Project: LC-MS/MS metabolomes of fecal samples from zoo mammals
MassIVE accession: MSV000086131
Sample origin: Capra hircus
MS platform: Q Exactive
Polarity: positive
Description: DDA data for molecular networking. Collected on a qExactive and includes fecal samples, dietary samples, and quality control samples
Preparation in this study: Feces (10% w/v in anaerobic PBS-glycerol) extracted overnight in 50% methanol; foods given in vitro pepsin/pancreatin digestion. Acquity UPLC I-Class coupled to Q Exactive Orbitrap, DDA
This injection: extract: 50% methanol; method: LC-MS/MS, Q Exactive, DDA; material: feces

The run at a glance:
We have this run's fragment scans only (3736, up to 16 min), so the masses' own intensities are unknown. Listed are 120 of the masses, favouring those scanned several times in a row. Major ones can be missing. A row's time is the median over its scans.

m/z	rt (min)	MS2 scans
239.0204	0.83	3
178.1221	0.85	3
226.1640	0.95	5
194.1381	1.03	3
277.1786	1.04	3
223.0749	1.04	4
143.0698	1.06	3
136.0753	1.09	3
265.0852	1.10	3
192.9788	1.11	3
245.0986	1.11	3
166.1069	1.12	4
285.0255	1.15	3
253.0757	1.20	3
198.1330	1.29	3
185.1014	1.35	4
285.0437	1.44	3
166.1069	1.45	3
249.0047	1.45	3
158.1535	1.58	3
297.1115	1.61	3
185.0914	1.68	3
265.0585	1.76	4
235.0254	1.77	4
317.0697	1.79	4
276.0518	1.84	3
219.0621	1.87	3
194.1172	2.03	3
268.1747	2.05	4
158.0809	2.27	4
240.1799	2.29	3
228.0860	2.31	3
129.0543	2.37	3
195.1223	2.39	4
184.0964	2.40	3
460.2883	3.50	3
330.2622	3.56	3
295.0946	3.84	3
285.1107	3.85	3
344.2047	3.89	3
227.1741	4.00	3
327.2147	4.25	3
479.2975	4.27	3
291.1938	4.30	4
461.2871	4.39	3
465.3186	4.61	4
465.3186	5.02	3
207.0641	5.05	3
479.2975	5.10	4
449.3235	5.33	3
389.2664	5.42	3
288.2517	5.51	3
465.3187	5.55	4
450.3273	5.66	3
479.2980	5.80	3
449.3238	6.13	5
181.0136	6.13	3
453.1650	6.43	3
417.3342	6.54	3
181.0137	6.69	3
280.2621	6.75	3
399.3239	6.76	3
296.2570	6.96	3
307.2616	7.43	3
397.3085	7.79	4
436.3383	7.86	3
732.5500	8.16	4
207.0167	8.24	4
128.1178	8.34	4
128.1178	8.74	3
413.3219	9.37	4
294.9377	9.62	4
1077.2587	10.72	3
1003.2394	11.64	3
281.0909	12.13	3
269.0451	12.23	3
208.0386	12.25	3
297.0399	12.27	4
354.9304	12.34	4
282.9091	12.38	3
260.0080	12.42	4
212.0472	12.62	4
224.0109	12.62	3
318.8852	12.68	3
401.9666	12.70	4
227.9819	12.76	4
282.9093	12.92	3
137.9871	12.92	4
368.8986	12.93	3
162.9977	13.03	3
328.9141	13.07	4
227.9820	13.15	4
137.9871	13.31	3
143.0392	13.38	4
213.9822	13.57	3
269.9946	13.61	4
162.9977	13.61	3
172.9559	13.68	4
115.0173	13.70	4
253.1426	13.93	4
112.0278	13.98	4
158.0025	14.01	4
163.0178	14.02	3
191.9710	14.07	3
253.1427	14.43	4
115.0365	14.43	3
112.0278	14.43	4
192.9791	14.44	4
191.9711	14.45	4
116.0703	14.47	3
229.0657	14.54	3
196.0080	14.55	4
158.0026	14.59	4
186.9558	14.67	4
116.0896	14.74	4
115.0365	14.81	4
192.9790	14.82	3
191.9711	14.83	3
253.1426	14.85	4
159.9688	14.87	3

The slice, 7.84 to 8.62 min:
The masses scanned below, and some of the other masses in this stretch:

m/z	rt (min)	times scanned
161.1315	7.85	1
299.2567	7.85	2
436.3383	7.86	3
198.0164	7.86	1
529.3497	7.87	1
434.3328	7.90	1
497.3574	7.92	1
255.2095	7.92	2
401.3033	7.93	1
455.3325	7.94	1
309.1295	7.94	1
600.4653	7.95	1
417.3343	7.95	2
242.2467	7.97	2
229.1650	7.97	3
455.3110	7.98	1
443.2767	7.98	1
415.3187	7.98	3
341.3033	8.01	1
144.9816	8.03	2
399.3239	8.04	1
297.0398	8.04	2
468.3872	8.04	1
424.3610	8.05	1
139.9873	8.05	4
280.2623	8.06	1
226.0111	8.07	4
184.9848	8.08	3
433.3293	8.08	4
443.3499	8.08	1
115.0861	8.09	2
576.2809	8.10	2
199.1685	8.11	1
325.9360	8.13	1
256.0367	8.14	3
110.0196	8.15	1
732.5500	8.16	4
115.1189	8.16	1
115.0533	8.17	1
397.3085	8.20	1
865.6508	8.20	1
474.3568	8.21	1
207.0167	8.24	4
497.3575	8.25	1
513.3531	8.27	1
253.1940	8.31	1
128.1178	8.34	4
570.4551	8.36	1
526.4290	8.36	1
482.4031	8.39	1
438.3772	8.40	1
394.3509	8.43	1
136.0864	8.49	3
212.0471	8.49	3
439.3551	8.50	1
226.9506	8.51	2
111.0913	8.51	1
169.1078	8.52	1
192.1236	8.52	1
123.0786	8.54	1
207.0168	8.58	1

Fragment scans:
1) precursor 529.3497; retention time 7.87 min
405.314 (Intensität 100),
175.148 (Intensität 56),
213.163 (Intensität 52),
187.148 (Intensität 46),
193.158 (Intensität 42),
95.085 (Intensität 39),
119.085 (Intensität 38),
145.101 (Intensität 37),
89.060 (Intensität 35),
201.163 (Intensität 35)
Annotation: Ion C32H49O6+, likely [M+H]+ of C32H48O6; structure open. Estimated probability 0.77.
Fragment ions:
405.314 C29H41O+
213.163 C16H21+
201.163 C15H21+
193.158 C13H21O+
187.148 C14H19+
175.148 C13H19+
145.101 C11H13+
119.085 C9H11+
95.085 C7H11+

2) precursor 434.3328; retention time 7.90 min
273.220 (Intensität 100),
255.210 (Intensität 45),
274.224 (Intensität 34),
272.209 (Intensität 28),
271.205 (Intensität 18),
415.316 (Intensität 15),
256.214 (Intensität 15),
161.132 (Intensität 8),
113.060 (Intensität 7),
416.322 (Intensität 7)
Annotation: Low-mass fragments fit 161.132 C12H17+, 113.060 C6H9O2+.

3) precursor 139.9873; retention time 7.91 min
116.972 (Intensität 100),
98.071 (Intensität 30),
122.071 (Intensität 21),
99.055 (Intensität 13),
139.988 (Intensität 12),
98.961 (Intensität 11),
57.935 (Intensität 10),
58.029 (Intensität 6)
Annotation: Likely inorganic or metal-containing ion. A better scan would help confirm this. Estimated probability 0.78.

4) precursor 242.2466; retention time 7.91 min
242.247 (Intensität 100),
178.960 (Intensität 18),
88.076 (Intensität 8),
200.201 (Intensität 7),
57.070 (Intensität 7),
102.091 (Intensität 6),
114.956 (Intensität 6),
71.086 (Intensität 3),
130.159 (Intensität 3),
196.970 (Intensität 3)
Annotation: Ion C15H32NO+, likely [M+H]+ of C15H31NO; structure open. Estimated probability 0.94.
Fragment ions:
242.247 precursor
200.201 C12H26NO+ (loss of C3H6)
130.159 C8H20N+
102.091 C5H12NO+
88.076 C4H10NO+
71.086 C5H11+
57.070 C4H9+

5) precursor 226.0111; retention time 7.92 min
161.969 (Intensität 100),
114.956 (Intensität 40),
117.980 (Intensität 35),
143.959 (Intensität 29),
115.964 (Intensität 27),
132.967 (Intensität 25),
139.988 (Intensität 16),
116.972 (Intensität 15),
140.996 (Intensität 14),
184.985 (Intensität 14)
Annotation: Likely inorganic or metal-containing ion. Estimated probability 0.80.

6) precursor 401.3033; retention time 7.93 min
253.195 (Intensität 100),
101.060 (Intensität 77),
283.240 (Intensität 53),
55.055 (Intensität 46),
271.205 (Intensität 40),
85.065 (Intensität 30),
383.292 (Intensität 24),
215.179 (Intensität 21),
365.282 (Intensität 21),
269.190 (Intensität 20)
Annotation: Ion formula C26H41O3+; adduct and structure open. Estimated probability 1.00.
Fragment ions:
365.282 C26H37O+ (loss of 2 H2O)
283.240 C21H31+
271.205 C19H27O+
269.190 C19H25O+
253.195 C19H25+
215.179 C16H23+
101.060 C5H9O2+
85.065 C5H9O+
55.055 C4H7+

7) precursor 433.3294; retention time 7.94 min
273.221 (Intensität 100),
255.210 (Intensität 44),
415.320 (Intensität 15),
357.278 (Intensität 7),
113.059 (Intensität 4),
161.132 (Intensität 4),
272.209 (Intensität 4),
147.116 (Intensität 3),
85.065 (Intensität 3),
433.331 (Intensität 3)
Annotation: Ion formula C27H45O4+; adduct and structure open. Estimated probability 1.00.
Fragment ions:
433.331 precursor
415.320 C27H43O3+ (loss of H2O)
357.278 C24H37O2+ (loss of C3H8O2)
273.221 C19H29O+
255.210 C19H27+
161.132 C12H17+
113.059 C6H9O2+

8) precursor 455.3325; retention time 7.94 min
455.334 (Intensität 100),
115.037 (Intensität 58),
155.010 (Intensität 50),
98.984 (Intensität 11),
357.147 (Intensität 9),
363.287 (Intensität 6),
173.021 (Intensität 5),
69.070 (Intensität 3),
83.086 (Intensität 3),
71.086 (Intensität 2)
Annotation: Ion C24H48NaO6+, likely [M+Na]+ of C24H48O6; structure open. Estimated probability 0.92.
Fragment ions:
455.334 precursor
363.287 C21H40NaO3+ (loss of C3H8O3)
115.037 C3H8NaO3+
83.086 C6H11+
69.070 C5H9+

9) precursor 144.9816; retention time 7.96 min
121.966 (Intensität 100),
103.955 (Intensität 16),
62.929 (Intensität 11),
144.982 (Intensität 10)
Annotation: Likely inorganic or metal-containing ion. Estimated probability 0.80.

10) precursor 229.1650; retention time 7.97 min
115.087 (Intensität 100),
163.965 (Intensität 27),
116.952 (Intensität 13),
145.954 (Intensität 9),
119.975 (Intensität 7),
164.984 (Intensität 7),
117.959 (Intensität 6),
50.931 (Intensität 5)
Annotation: Ion formula C10H21N4O2+; adduct and structure open. Estimated probability 0.99.
Fragment ions:
115.087 C5H11N2O+

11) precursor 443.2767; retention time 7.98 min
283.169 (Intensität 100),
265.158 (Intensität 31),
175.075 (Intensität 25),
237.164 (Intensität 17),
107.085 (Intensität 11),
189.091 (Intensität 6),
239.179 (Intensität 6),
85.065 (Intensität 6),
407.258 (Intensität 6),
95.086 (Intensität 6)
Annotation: Ion formula probably C27H39O5+. Estimated probability 0.81.
Fragment ions:
407.258 C27H35O3+ (loss of 2 H2O)
283.169 C19H23O2+
265.158 C19H21O+
239.179 C18H23+
237.164 C18H21+
189.091 C12H13O2+
175.075 C11H11O2+
107.085 C8H11+
95.086 C7H11+
85.065 C5H9O+

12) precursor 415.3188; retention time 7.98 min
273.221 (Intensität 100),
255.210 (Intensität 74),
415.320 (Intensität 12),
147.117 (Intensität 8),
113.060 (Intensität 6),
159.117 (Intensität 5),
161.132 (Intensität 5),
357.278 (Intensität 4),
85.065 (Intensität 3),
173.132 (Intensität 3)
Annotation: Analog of Tigogenin (CC1CCC2(OC1)OC1CC3C4CCC5CC(O)CCC5(C)C4CCC3(C)C1C2C); mass difference -2.0157, -H2. That gives C27H42O3 ([M+H]+). The scaffold is a hypothesis.
Fragment ions:
415.320 precursor
273.221 C19H29O+
255.210 C19H27+
173.132 C13H17+
161.132 C12H17+
159.117 C12H15+
147.117 C11H15+

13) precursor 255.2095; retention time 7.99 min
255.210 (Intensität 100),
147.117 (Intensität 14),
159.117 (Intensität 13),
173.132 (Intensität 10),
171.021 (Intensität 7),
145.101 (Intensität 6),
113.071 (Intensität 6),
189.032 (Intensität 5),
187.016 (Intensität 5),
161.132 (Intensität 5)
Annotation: Ion formula C19H27+; adduct and structure open. Estimated probability 1.00.
Fragment ions:
255.210 precursor
173.132 C13H17+ (loss of C6H10)
161.132 C12H17+ (loss of C7H10)
159.117 C12H15+ (loss of C7H12)
147.117 C11H15+
145.101 C11H13+

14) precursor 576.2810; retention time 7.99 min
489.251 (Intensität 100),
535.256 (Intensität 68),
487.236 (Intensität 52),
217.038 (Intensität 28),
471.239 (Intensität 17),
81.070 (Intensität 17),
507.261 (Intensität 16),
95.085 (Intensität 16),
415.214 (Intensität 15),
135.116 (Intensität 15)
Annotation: Ranked ion formulas (unconfirmed): C27H46NO10S+ 0.24. Low-mass fragments fit 135.116 C10H15+, 95.085 C7H11+, 81.070 C6H9+.

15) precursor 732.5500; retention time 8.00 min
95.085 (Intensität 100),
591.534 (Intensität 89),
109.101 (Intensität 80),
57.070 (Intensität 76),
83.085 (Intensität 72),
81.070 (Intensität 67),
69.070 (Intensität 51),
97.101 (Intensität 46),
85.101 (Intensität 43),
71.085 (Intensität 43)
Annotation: [M+H]+ of PE 35:1, C40H78NO8P (rule-based lipid annotation).
Fragment ions:
591.534 C38H71O4+
109.101 C8H13+
97.101 C7H13+
95.085 C7H11+
85.101 C6H13+
83.085 C6H11+
81.070 C6H9+
71.085 C5H11+
69.070 C5H9+
57.070 C4H9+

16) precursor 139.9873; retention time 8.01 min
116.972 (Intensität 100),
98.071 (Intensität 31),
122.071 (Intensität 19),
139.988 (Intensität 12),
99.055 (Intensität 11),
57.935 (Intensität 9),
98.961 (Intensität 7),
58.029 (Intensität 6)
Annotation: Likely inorganic or metal-containing ion. A better scan would help confirm this. Estimated probability 0.78.

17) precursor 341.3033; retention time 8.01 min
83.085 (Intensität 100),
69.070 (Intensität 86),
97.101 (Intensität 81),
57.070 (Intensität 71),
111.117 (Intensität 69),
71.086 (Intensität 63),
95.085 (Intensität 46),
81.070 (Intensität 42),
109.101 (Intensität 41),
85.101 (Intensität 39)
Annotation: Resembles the [M+H]+ spectrum of Methyl 12-hydroxyoctadecanoate (CCCCCCC(O)CCCCCCCCCCC(=O)OC, m/z 315.2894); the precursor differs by +C2H2. Likely C21H40O3, observed as [M+H]+. Suggests C2H2 more (two carbons and a double bond). The formula is firmer than the structure.
Fragment ions:
111.117 C8H15+
109.101 C8H13+
97.101 C7H13+
95.085 C7H11+
85.101 C6H13+
83.085 C6H11+
81.070 C6H9+
71.086 C5H11+
69.070 C5H9+
57.070 C4H9+

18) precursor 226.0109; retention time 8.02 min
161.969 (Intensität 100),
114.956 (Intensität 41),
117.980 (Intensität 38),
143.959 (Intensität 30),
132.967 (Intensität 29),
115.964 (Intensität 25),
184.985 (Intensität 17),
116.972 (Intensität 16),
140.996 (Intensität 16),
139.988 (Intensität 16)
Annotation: Likely inorganic or metal-containing ion. Estimated probability 0.80.

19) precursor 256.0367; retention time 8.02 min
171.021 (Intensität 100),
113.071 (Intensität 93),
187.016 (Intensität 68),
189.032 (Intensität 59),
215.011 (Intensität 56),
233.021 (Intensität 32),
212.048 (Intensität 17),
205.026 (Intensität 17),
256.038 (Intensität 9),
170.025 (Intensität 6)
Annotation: Ranked ion formulas (unconfirmed): C9H10N3O4S+ 0.11. Losses from the precursor: CO2 to 212.048. Low-mass fragments fit 113.071 C5H9N2O+.

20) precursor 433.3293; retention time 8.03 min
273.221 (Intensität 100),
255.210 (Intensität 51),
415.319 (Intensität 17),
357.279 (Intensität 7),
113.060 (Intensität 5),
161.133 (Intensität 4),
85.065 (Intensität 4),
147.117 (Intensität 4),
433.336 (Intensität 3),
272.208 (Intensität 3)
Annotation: Ion formula C27H45O4+; adduct and structure open. Estimated probability 1.00.
Fragment ions:
433.336 precursor
415.319 C27H43O3+ (loss of H2O)
357.279 C24H37O2+ (loss of C3H8O2)
273.221 C19H29O+
255.210 C19H27+
161.133 C12H17+
113.060 C6H9O2+

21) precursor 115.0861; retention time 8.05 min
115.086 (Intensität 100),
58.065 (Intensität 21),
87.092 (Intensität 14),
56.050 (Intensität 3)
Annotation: Ion C5H11N2O+, likely [M+H]+ of C5H10N2O; structure open. Estimated probability 0.90.
Chance of each structure for C5H10N2O [M+H]+:
1,3-Dimethyl-2-imidazolidinone, CN1CCN(C)C1=O 0.34
1-methylpiperazin-2-one, CN1CCNCC1=O 0.07
not listed 0.59
Fragment ions:
115.086 precursor
87.092 C4H11N2+ (loss of CO)
58.065 C3H8N+ (loss of C2H3NO)
56.050 C3H6N+ (loss of C2H5NO)

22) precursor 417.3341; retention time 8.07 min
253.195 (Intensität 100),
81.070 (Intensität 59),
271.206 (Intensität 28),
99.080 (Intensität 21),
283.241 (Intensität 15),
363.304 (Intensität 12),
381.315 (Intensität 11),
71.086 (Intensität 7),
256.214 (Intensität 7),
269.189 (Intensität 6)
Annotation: Ion formula C27H45O3+; adduct and structure open. Estimated probability 0.99. Class: Steroids and steroid derivatives.
Chance of each structure:
CC(CO)CCC(O)C(C)C1C(O)CC2C3CC=C4CC(O)CCC4(C)C3CCC21C as [M+H-H2O]+ 0.20
22,25-dihydroxyvitamin D3, C=C1CCC(O)CC1=CC=C1CCCC2(C)C1CCC2C(C)C(O)CCC(C)(C)O as [M+H]+ 0.06
CC(C)CC1OC1C(C)C1(O)CCC2C3CC=C4CC(O)CCC4(C)C3CCC21C as [M+H]+ 0.06
not listed 0.68
Fragment ions:
381.315 C27H41O+ (loss of 2 H2O)
363.304 C27H39+ (loss of 3 H2O)
283.241 C21H31+
271.206 C19H27O+
99.080 C6H11O+
81.070 C6H9+
71.086 C5H11+

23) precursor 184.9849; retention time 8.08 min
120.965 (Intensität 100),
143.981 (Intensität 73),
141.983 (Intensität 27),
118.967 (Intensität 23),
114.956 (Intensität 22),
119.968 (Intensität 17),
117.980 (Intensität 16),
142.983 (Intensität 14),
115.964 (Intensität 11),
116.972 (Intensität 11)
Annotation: Likely inorganic or metal-containing ion. Estimated probability 0.80.

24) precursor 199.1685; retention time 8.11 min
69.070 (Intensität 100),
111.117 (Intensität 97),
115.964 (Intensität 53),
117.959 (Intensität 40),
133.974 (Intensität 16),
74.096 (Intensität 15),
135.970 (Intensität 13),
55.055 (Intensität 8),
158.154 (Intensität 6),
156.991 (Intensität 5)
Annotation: Ion formula C12H23O2+; adduct and structure open. Estimated probability 0.95.
Fragment ions:
111.117 C8H15+ (loss of C4H8O2)
69.070 C5H9+
55.055 C4H7+

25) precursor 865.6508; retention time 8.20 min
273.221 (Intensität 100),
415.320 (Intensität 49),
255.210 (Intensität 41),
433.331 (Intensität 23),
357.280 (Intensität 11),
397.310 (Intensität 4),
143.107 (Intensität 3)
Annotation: Ion formula C54H89O8+; adduct and structure open. Estimated probability 0.91.
Fragment ions:
433.331 C27H45O4+
415.320 C27H43O3+
397.310 C27H41O2+
357.280 C24H37O2+
273.221 C19H29O+
255.210 C19H27+

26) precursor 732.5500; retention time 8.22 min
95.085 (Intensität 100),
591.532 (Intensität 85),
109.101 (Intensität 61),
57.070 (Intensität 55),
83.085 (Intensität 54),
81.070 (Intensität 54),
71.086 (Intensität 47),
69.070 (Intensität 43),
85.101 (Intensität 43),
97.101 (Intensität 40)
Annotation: Level 3: PE 35:1 | C40H78NO8P | [M+H]+.
Fragment ions:
591.532 C38H71O4+
109.101 C8H13+
97.101 C7H13+
95.085 C7H11+
85.101 C6H13+
83.085 C6H11+
81.070 C6H9+
71.086 C5H11+
69.070 C5H9+
57.070 C4H9+

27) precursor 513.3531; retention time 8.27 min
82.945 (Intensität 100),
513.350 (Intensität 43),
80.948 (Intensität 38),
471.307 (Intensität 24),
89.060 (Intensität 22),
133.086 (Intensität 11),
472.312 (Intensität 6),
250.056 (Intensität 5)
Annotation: Losses from the precursor: C3H6 to 471.307. Low-mass fragments fit 133.086 C6H13O3+, 89.060 C4H9O2+. Commonly read as 89.060 (polyethylene glycol unit), though other structures fit.

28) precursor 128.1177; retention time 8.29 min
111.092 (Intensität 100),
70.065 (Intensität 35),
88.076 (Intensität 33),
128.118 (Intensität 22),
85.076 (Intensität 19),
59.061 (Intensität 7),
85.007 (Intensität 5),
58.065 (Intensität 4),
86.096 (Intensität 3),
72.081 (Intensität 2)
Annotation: Ion formula C6H14N3+; adduct and structure open. Estimated probability 1.00.
Chance of each structure for C6H13N3 [M+H]+:
2-(2-methyl-4,5-dihydroimidazol-1-yl)ethanamine, CC1=NCCN1CCN 0.23
(2-methyl-1,4,5,6-tetrahydropyrimidin-6-yl)methanamine, CC1=NCCC(CN)N1 0.12
not listed 0.65
Fragment ions:
128.118 precursor
111.092 C6H11N2+ (loss of NH3)
85.076 C4H9N2+ (loss of C2H5N)
70.065 C4H8N+ (loss of C2H6N2)
59.061 C2H7N2+ (loss of C4H7N)
58.065 C3H8N+ (loss of C3H6N2)

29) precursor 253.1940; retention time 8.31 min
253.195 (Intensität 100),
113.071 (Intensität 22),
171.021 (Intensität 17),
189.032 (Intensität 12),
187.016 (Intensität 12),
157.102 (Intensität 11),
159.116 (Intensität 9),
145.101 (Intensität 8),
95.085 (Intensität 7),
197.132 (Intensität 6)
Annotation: Ion formula probably C19H25+. May be an in-source fragment.

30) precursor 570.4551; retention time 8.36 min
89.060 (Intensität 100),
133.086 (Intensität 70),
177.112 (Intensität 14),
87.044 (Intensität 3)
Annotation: Ion C29H64NO9+, likely [M+NH4]+ of C29H60O9; structure open. Estimated probability 0.95.
Chance of each structure for C29H60O9 [M+NH4]+:
CCCCCCCCCCCC(C)OCCOCCOCCOCCOCCOCCOCCOCCO 0.26
CCCCCCCCCCCCCOCCOCCOCCOCCOCCOCCOCCOCCO 0.14
CCCCCCCCCCC(CC)OCCOCCOCCOCCOCCOCCOCCOCCO (in silico) 0.04
CCCCCCC(CCCCCC)OCCOCCOCCOCCOCCOCCOCCOCCO (in silico) 0.03
not listed 0.53
Fragment ions:
177.112 C8H17O4+
133.086 C6H13O3+
89.060 C4H9O2+

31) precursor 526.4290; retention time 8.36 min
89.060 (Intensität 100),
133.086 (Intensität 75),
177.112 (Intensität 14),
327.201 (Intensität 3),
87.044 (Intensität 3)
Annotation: Ion C27H60NO8+, likely [M+NH4]+ of C27H56O8; structure open. Estimated probability 0.98.
Chance of each structure for C27H56O8 [M+NH4]+:
CCCCCCCCCCCCCOCCOCCOCCOCCOCCOCCOCCO 0.19
CCCCCCCCCCCC(C)OCCOCCOCCOCCOCCOCCOCCO (in silico) 0.10
not listed 0.71

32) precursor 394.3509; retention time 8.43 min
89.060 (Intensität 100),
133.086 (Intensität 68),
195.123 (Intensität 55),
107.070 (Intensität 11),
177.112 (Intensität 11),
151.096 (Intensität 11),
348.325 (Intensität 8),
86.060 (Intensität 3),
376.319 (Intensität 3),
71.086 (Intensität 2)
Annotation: Ion C21H48NO5+, likely [M+NH4]+ of C21H44O5; structure open. Estimated probability 0.97.
Chance of each structure for C21H44O5 [M+NH4]+:
2-[2-[2-(2-tridecoxyethoxy)ethoxy]ethoxy]ethanol, CCCCCCCCCCCCCOCCOCCOCCOCCO 0.13
2-[2-[2-(2-tridecan-7-yloxyethoxy)ethoxy]ethoxy]ethanol, CCCCCCC(CCCCCC)OCCOCCOCCOCCO 0.06
CCCCCCCCCCCC(C)OCCOCCOCCOCCO (in silico) 0.04
not listed 0.77
Fragment ions:
195.123 C8H19O5+
151.096 C6H15O4+
107.070 C4H11O3+

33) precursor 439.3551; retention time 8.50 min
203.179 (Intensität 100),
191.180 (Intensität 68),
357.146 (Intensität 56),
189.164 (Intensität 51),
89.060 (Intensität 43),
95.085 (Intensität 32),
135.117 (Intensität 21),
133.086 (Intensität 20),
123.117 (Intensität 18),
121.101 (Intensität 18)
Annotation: Ion formula C30H47O2+; adduct and structure open. Estimated probability 1.00.
Chance of each structure:
Oleanolic acid, CC1(C)CCC2(C(=O)O)CCC3(C)C(=CCC4C5(C)CCC(O)C(C)(C)C5CCC43C)C2C1 as [M+H-H2O]+ 0.17
CC(C)C1=C2CCC3(C)C(CCC4C5C6OC(=O)C5(CCC6(C)C)CCC43C)C2(C)CC1 as [M+H]+ 0.06
Ursolic acid (Malol), CC1CC(C(=O)O)C2CCC3(C)C(=CCC4C5(C)CCC(O)C(C)(C)C5CCC43C)C2C1C as [M+H-H2O]+ 0.05
CC1(C)CCC2(C(=O)O)CCC3(C)C(=CCC4C5(C)CC=CC(C)(C)C5CCC43C)C2C1 as [M+H]+ 0.04
Dulcioic acid, CC1C(C(=O)O)CCC2(C)CCC3(C)C(=CCC4C5(C)CCC(O)C(C)(C)C5CCC43C)C12 as [M+H-H2O]+ 0.04
not listed 0.64
Fragment ions:
203.179 C15H23+
191.180 C14H23+
189.164 C14H21+
135.117 C10H15+
123.117 C9H15+
121.101 C9H13+
95.085 C7H11+

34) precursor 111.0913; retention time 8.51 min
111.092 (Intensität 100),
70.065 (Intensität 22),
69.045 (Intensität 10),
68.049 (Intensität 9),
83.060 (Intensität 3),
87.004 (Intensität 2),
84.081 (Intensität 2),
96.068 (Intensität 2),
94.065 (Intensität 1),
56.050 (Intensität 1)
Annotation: Ion formula C6H11N2+; adduct and structure open. Estimated probability 1.00.
Fragment ions:
111.092 precursor
94.065 C6H8N+ (loss of NH3)
84.081 C5H10N+ (loss of HCN)
83.060 C4H7N2+ (loss of C2H4)
70.065 C4H8N+ (loss of C2H3N)
69.045 C3H5N2+ (loss of C3H6)
68.049 C4H6N+ (loss of C2H5N)
56.050 C3H6N+ (loss of C3H5N)

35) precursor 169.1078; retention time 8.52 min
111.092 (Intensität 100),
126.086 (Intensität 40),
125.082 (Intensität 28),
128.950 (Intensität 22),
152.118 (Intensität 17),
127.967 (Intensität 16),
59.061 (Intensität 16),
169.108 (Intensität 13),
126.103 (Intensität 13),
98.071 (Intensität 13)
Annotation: Ion C7H13N4O+, likely [M+H]+ of C7H12N4O; structure open. Estimated probability 0.79.
Chance of each structure for C7H12N4O [M+H]+:
1,3,5-trimethylpyrazole-4-carbohydrazide, Cc1nn(C)c(C)c1C(=O)NN 0.13
not listed 0.87
Fragment ions:
169.108 precursor
126.103 C6H12N3+ (loss of HNCO)
125.082 C5H9N4+ (loss of C2H4O)
111.092 C6H11N2+ (loss of CH2N2O)
98.071 C4H8N3+ (loss of C3H5NO)
59.061 C2H7N2+

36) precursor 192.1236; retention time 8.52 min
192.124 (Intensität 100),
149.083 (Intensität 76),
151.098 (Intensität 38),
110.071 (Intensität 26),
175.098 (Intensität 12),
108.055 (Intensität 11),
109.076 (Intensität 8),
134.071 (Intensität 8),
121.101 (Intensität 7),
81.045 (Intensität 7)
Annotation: Ion formula C9H14N5+; adduct and structure open. Estimated probability 0.99.
Fragment ions:
192.124 precursor
175.098 C9H11N4+ (loss of NH3)
151.098 C7H11N4+ (loss of C2H3N)
149.083 C7H9N4+ (loss of C2H5N)
134.071 C7H8N3+ (loss of C2H6N2)
110.071 C5H8N3+ (loss of C4H6N2)
109.076 C6H9N2+ (loss of C3H5N3)
108.055 C5H6N3+ (loss of C4H8N2)
81.045 C4H5N2+

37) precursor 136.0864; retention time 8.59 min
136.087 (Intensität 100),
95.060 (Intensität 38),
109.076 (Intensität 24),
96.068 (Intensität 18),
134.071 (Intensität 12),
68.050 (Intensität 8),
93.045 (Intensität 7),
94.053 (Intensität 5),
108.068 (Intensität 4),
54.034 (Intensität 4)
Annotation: Ion formula C7H10N3+; adduct and structure open. Estimated probability 1.00.
Fragment ions:
136.087 precursor
109.076 C6H9N2+ (loss of HCN)
108.068 C6H8N2+•
95.060 C5H7N2+ (loss of C2H3N)
94.053 C5H6N2+•
93.045 C5H5N2+ (loss of C2H5N)
68.050 C4H6N+ (loss of C3H4N2)
54.034 C3H4N+ (loss of C4H6N2)

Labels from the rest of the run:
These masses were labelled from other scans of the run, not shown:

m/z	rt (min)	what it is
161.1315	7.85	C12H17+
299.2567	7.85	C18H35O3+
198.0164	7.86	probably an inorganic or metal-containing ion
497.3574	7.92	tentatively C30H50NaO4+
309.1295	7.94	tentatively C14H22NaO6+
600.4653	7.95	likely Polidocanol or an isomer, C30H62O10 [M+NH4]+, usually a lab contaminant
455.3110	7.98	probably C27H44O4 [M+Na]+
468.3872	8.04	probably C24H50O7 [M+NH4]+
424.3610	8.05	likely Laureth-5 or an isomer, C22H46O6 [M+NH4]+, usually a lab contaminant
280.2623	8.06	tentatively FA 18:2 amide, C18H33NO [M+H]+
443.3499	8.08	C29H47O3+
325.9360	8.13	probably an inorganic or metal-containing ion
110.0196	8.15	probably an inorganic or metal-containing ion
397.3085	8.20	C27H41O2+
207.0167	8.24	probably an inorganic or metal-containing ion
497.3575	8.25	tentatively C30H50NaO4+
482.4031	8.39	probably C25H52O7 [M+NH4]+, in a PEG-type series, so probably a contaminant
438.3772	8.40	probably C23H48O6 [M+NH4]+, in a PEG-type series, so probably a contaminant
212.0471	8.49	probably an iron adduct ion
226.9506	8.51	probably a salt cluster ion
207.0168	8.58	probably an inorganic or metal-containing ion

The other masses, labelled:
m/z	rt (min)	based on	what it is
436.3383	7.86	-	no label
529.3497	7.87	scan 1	probably C32H48O6 [M+H]+
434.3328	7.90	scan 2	no label
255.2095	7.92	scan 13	C19H27+
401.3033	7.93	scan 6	C26H41O3+
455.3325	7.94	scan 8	probably C24H48O6 [M+Na]+
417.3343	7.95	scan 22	C27H45O3+
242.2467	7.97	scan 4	probably C15H31NO [M+H]+
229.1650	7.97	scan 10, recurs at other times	C10H21N4O2+ (perhaps background, or a peak's tail)
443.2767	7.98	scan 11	tentatively C27H39O5+
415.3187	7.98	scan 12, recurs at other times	probably C27H42O3 [M+H]+ (perhaps background, or a peak's tail)
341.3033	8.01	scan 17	probably C21H40O3 [M+H]+
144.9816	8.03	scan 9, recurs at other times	probably an inorganic or metal-containing ion (perhaps background, or a peak's tail)
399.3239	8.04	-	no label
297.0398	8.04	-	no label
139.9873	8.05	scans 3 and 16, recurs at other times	probably an inorganic or metal-containing ion (perhaps background, or a peak's tail)
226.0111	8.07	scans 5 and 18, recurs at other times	probably an inorganic or metal-containing ion (perhaps background, or a peak's tail)
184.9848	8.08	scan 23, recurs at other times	probably an inorganic or metal-containing ion (perhaps background, or a peak's tail)
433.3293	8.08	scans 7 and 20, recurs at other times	C27H45O4+ (perhaps background, or a peak's tail)
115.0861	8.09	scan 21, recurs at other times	probably C5H10N2O [M+H]+ (perhaps background, or a peak's tail)
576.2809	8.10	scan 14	no label
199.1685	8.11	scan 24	C12H23O2+
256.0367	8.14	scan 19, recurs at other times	no label (perhaps background, or a peak's tail)
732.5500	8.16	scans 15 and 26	PE 35:1, C40H78NO8P [M+H]+
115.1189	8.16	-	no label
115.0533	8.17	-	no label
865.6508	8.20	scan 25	C54H89O8+
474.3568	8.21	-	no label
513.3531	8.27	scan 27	no label
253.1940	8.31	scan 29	tentatively C19H25+
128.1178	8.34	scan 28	C6H14N3+
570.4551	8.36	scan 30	probably C29H60O9 [M+NH4]+, in a PEG-type series, so probably a contaminant
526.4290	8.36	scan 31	probably C27H56O8 [M+NH4]+, in a PEG-type series, so probably a contaminant
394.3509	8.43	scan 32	probably C21H44O5 [M+NH4]+, in a PEG-type series, so probably a contaminant
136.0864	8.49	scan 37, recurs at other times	C7H10N3+ (perhaps background, or a peak's tail)
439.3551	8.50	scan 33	C30H47O2+
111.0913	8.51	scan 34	C6H11N2+
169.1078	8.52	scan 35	probably C7H12N4O [M+H]+
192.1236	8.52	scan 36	C9H14N5+
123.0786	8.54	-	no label